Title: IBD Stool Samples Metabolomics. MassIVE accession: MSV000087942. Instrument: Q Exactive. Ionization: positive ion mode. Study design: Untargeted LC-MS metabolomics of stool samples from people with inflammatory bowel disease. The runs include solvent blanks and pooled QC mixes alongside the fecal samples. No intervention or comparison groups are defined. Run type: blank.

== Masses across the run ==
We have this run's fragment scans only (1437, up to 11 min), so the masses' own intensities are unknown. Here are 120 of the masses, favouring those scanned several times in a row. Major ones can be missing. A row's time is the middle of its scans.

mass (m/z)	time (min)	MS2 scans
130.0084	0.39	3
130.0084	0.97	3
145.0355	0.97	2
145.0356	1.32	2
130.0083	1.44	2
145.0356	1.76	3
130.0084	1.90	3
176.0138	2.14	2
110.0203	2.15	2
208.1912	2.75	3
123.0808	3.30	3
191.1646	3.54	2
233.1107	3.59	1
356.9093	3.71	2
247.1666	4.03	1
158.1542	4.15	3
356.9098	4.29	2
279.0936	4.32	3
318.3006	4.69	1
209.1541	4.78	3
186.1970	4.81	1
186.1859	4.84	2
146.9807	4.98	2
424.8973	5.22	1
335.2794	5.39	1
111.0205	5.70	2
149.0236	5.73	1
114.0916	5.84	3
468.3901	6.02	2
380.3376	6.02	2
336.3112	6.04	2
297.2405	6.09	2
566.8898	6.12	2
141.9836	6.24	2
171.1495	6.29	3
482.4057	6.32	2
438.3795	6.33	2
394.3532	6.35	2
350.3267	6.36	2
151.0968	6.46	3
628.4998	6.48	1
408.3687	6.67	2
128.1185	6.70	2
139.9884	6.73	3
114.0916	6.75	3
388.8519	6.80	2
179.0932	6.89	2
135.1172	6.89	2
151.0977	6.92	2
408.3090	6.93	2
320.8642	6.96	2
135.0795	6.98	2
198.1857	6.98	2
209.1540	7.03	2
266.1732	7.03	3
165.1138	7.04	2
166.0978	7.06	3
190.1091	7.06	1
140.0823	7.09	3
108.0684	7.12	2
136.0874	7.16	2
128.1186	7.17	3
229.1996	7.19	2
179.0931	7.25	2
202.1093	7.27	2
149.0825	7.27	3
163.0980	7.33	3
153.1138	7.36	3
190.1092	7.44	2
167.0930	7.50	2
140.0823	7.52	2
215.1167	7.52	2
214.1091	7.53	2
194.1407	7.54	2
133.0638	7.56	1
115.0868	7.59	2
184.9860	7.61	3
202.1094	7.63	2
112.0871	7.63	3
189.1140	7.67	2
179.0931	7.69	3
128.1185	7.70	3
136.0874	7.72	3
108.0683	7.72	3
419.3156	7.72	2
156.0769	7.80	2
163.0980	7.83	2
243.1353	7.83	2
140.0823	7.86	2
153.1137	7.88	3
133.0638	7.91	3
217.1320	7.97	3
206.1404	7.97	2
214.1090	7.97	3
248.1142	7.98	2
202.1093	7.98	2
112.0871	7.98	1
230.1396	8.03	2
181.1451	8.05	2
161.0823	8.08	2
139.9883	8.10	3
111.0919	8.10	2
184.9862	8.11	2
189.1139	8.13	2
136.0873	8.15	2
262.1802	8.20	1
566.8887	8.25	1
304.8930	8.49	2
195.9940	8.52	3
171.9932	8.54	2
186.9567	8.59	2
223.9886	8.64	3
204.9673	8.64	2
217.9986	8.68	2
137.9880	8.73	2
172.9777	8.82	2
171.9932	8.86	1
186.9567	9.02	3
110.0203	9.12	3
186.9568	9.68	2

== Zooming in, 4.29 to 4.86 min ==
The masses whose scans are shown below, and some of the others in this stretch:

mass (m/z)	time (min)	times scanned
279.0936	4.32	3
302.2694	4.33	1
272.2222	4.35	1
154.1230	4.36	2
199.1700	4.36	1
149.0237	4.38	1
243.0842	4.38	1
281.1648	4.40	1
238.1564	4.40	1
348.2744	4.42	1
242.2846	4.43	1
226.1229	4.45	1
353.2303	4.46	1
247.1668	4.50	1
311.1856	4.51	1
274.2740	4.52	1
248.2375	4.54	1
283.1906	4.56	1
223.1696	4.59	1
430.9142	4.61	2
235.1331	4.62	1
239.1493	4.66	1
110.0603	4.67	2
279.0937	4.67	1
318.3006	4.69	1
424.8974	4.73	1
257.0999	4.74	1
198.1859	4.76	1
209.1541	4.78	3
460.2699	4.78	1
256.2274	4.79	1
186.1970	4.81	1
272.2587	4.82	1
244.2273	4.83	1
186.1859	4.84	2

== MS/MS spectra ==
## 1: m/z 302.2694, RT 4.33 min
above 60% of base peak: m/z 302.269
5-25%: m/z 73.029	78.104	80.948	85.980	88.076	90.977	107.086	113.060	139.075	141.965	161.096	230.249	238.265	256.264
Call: Tentative composition C17H36NO3+. This scan alone may not settle the call.

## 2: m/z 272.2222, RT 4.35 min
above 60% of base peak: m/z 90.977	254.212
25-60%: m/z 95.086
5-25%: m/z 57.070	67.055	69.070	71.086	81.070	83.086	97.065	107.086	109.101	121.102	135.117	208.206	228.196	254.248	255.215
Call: Likely formula C15H29NO3 ([M+H]+, ion C15H30NO3+).
Assigned peaks:
  254.212 = C15H28NO2+
  228.196 = C13H26NO2+
  208.206 = C14H26N+
  135.117 = C10H15+
  121.102 = C9H13+
  109.101 = C8H13+
  107.086 = C8H11+
  97.065 = C6H9O+
  95.086 = C7H11+
  83.086 = C6H11+
  81.070 = C6H9+
  71.086 = C5H11+
  69.070 = C5H9+
  67.055 = C5H7+
  57.070 = C4H9+

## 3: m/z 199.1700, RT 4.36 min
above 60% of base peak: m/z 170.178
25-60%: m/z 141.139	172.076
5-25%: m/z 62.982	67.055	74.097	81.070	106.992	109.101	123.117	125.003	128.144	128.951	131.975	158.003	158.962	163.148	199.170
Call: Tentative composition C12H23O2+. This scan alone may not settle the call. Much of the strong signal is not assigned to this ion.

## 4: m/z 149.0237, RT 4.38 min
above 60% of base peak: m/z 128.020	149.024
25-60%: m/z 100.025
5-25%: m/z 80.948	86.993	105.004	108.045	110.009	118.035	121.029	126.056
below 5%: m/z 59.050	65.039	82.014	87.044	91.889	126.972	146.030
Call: Tentative composition C8H5O3+. Possibly formed in the source.

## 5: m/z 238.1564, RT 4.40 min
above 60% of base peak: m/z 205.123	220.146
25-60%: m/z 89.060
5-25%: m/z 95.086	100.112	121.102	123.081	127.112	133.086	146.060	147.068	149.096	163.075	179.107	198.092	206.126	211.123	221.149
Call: Neutral losses: H2O to 220.146. By mass alone: 149.096 C10H13O+, 127.112 C8H15O+, 123.081 C8H11O+, 121.102 C9H13+, 100.112 C6H14N+, 95.086 C7H11+, 89.060 C4H9O2+. Candidate ion formulas, none certain: C10H25NO3P+, score 0.49.

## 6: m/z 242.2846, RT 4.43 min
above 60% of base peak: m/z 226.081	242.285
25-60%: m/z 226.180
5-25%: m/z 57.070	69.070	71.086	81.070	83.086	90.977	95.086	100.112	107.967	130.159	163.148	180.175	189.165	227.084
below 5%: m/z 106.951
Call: Tentative composition C16H36N+. Much of the strong signal is not assigned to this ion.

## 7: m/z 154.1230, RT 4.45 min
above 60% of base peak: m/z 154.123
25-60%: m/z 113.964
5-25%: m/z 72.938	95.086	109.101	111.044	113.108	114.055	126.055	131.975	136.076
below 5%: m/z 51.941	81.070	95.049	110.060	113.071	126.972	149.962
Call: Tentative composition C9H16NO+.

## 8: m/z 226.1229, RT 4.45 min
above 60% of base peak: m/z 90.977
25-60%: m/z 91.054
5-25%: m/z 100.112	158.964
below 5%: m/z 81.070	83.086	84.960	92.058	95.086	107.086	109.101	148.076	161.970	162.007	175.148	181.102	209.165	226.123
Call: Tentative composition C15H16NO+. Much of the strong signal is not assigned to this ion.

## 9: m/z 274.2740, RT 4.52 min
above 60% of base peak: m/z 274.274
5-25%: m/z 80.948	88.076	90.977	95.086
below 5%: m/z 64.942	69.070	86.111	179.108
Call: The ion is C16H36NO2+. This scan alone may not settle the call.

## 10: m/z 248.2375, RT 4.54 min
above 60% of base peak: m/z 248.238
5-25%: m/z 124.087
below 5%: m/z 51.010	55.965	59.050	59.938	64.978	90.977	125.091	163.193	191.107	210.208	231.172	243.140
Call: Not annotated.

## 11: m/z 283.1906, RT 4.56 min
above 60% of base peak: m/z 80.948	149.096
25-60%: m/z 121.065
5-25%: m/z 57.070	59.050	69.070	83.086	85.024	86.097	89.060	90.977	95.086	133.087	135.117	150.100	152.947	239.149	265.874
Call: Likely formula C16H26O4 ([M+H]+, ion C16H27O4+). This scan alone may not settle the call.
Assigned peaks:
  149.096 = C10H13O+
  135.117 = C10H15+
  121.065 = C8H9O+
  95.086 = C7H11+
  83.086 = C6H11+
  69.070 = C5H9+
  59.050 = C3H7O+
  57.070 = C4H9+

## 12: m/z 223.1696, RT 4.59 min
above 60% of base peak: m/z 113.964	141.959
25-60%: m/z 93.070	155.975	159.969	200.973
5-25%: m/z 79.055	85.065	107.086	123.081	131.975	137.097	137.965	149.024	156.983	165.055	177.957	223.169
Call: The ion is C14H23O2+. This scan alone may not settle the call. Much of the strong signal is not assigned to this ion.

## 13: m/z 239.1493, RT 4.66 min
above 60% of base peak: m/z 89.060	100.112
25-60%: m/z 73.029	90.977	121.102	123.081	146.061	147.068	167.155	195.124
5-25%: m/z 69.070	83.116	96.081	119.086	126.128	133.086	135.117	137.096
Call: The ion is C10H23O6+.

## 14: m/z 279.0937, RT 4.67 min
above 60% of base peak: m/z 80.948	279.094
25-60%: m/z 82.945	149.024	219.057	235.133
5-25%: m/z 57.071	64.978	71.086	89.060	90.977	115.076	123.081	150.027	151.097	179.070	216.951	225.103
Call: Tentative composition C18H16OP+. This scan alone may not settle the call. Much of the strong signal is not assigned to this ion.

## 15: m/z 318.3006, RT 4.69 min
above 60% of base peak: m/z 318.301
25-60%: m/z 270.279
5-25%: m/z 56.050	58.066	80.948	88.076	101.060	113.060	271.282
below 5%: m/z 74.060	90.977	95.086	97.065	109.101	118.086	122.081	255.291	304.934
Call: Tentative composition C18H40NO3+.
Assigned peaks:
  318.301 = C18H40NO3+ precursor
  270.279 = C17H36NO+
  122.081 = C4H12NO3+
  118.086 = C5H12NO2+
  113.060 = C6H9O2+
  109.101 = C8H13+
  101.060 = C5H9O2+
  97.065 = C6H9O+
  95.086 = C7H11+
  88.076 = C4H10NO+
  74.060 = C3H8NO+
  58.066 = C3H8N+
  56.050 = C3H6N+

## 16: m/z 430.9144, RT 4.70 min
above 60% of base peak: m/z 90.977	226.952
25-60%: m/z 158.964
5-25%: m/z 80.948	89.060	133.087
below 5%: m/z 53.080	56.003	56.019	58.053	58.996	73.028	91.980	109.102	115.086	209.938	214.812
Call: Likely salt cluster ion.

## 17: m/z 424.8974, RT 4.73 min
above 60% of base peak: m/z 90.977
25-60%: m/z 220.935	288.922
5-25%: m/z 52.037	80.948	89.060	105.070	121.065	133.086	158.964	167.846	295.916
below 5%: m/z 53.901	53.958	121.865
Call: By mass alone: 133.086 C6H13O3+, 121.065 C8H9O+, 105.070 C8H9+, 89.060 C4H9O2+.

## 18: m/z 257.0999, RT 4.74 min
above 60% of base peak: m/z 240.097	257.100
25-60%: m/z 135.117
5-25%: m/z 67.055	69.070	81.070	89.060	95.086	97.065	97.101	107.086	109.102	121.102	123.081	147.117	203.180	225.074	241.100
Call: Candidate ion formulas, none certain: C16H17OS+, score 0.53; C10H18NaO6+, score 0.17. Assuming C16H17OS+: assigned ions: 225.074 C15H13S+, 123.081 C8H11O+, 121.102 C9H13+, 109.102 C8H13+, 107.086 C8H11+, 97.065 C6H9O+, 95.086 C7H11+, 81.070 C6H9+, 69.070 C5H9+, 67.055 C5H7+.

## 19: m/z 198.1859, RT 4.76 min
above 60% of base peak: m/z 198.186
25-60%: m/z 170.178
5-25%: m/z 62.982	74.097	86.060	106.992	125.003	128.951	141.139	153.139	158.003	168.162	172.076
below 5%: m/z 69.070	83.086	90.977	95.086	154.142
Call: By mass alone: 153.139 C9H17N2+, 141.139 C8H17N2+, 95.086 C7H11+, 86.060 C4H8NO+, 83.086 C6H11+, 74.097 C4H12N+, 69.070 C5H9+.

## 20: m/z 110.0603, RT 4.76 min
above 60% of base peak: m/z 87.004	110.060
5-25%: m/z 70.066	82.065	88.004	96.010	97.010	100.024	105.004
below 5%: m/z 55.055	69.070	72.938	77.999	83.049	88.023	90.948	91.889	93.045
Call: Tentative composition C6H8NO+. This spectrum alone may not be enough to confirm it.

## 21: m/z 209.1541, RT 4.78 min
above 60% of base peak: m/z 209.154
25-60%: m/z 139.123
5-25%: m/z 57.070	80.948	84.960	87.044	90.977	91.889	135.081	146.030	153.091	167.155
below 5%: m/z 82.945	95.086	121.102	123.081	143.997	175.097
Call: Tentative composition C13H21O2+. This scan alone may not settle the call. Much of the strong signal is not assigned to this ion.

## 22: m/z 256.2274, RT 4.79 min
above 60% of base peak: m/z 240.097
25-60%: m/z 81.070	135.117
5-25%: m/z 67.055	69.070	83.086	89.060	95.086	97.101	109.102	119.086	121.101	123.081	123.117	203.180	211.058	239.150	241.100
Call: Likely formula C15H26O2 ([M+NH4]+, ion C15H30NO2+).
Assigned peaks:
  203.180 = C15H23+
  135.117 = C10H15+
  123.117 = C9H15+
  123.081 = C8H11O+
  121.101 = C9H13+
  119.086 = C9H11+
  109.102 = C8H13+
  97.101 = C7H13+
  95.086 = C7H11+
  83.086 = C6H11+
  81.070 = C6H9+
  69.070 = C5H9+
  67.055 = C5H7+

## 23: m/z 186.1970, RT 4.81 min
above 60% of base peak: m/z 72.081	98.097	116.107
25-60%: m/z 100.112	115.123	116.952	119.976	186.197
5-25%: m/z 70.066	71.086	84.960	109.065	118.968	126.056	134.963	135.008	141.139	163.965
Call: Likely formula C10H23N3 ([M+H]+, ion C10H24N3+).

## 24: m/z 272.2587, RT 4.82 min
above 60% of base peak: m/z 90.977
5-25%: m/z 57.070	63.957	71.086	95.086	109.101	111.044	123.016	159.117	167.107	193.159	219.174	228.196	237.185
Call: The ion is C16H34NO2+. Much of the strong signal is not assigned to this ion.

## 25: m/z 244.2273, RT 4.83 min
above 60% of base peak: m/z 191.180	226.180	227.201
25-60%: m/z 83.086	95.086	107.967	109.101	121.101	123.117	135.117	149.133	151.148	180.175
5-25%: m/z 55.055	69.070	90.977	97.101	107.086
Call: The ion is C14H30NO2+.
Assigned peaks:
  227.201 = C14H27O2+
  191.180 = C14H23+
  180.175 = C12H22N+
  151.148 = C11H19+
  149.133 = C11H17+
  123.117 = C9H15+
  121.101 = C9H13+
  109.101 = C8H13+
  107.086 = C8H11+
  97.101 = C7H13+
  95.086 = C7H11+
  83.086 = C6H11+
  69.070 = C5H9+
  55.055 = C4H7+

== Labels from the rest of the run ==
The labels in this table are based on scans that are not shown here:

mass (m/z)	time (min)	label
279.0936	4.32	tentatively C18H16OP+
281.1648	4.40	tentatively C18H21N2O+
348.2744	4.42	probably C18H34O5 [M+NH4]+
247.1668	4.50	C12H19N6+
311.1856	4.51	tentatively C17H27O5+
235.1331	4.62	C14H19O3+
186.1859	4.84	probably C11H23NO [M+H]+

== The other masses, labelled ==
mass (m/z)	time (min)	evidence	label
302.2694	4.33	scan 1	tentatively C17H36NO3+
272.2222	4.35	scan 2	probably C15H29NO3 [M+H]+
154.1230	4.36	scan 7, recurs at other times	tentatively C9H16NO+ (perhaps background, or a peak's tail)
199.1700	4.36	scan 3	tentatively C12H23O2+ (the spectrum may be mixed)
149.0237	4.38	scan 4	tentatively C8H5O3+
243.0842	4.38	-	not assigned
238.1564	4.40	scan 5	not assigned
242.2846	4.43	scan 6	tentatively C16H36N+ (the spectrum may be mixed)
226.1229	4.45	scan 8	tentatively C15H16NO+ (the spectrum may be mixed)
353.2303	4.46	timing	probably [M+Na]+ of the molecule that gives 348.2744 (C18H34O5)
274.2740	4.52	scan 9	probably C16H36NO2+
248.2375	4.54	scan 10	not assigned
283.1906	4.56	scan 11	probably C16H26O4 [M+H]+
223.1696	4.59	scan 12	probably C14H23O2+ (the spectrum may be mixed)
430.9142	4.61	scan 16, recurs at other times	probably a salt cluster ion (perhaps background, or a peak's tail)
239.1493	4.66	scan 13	probably C10H23O6+
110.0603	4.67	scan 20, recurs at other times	tentatively C6H8NO+ (perhaps background, or a peak's tail)
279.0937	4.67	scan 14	tentatively C18H16OP+ (the spectrum may be mixed)
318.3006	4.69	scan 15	tentatively C18H40NO3+
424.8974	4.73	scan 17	not assigned
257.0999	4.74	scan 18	not assigned
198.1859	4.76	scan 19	not assigned
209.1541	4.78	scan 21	tentatively C13H21O2+ (the spectrum may be mixed)
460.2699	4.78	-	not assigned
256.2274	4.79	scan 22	probably C15H26O2 [M+NH4]+
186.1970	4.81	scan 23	probably C10H23N3 [M+H]+
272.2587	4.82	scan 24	probably C16H34NO2+ (the spectrum may be mixed)
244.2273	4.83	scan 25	C14H30NO2+

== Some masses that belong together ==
- At 4.42 min, 2 masses probably come from one molecule, C18H34O5: 348.2744 [M+NH4]+ and 353.2303 [M+Na]+.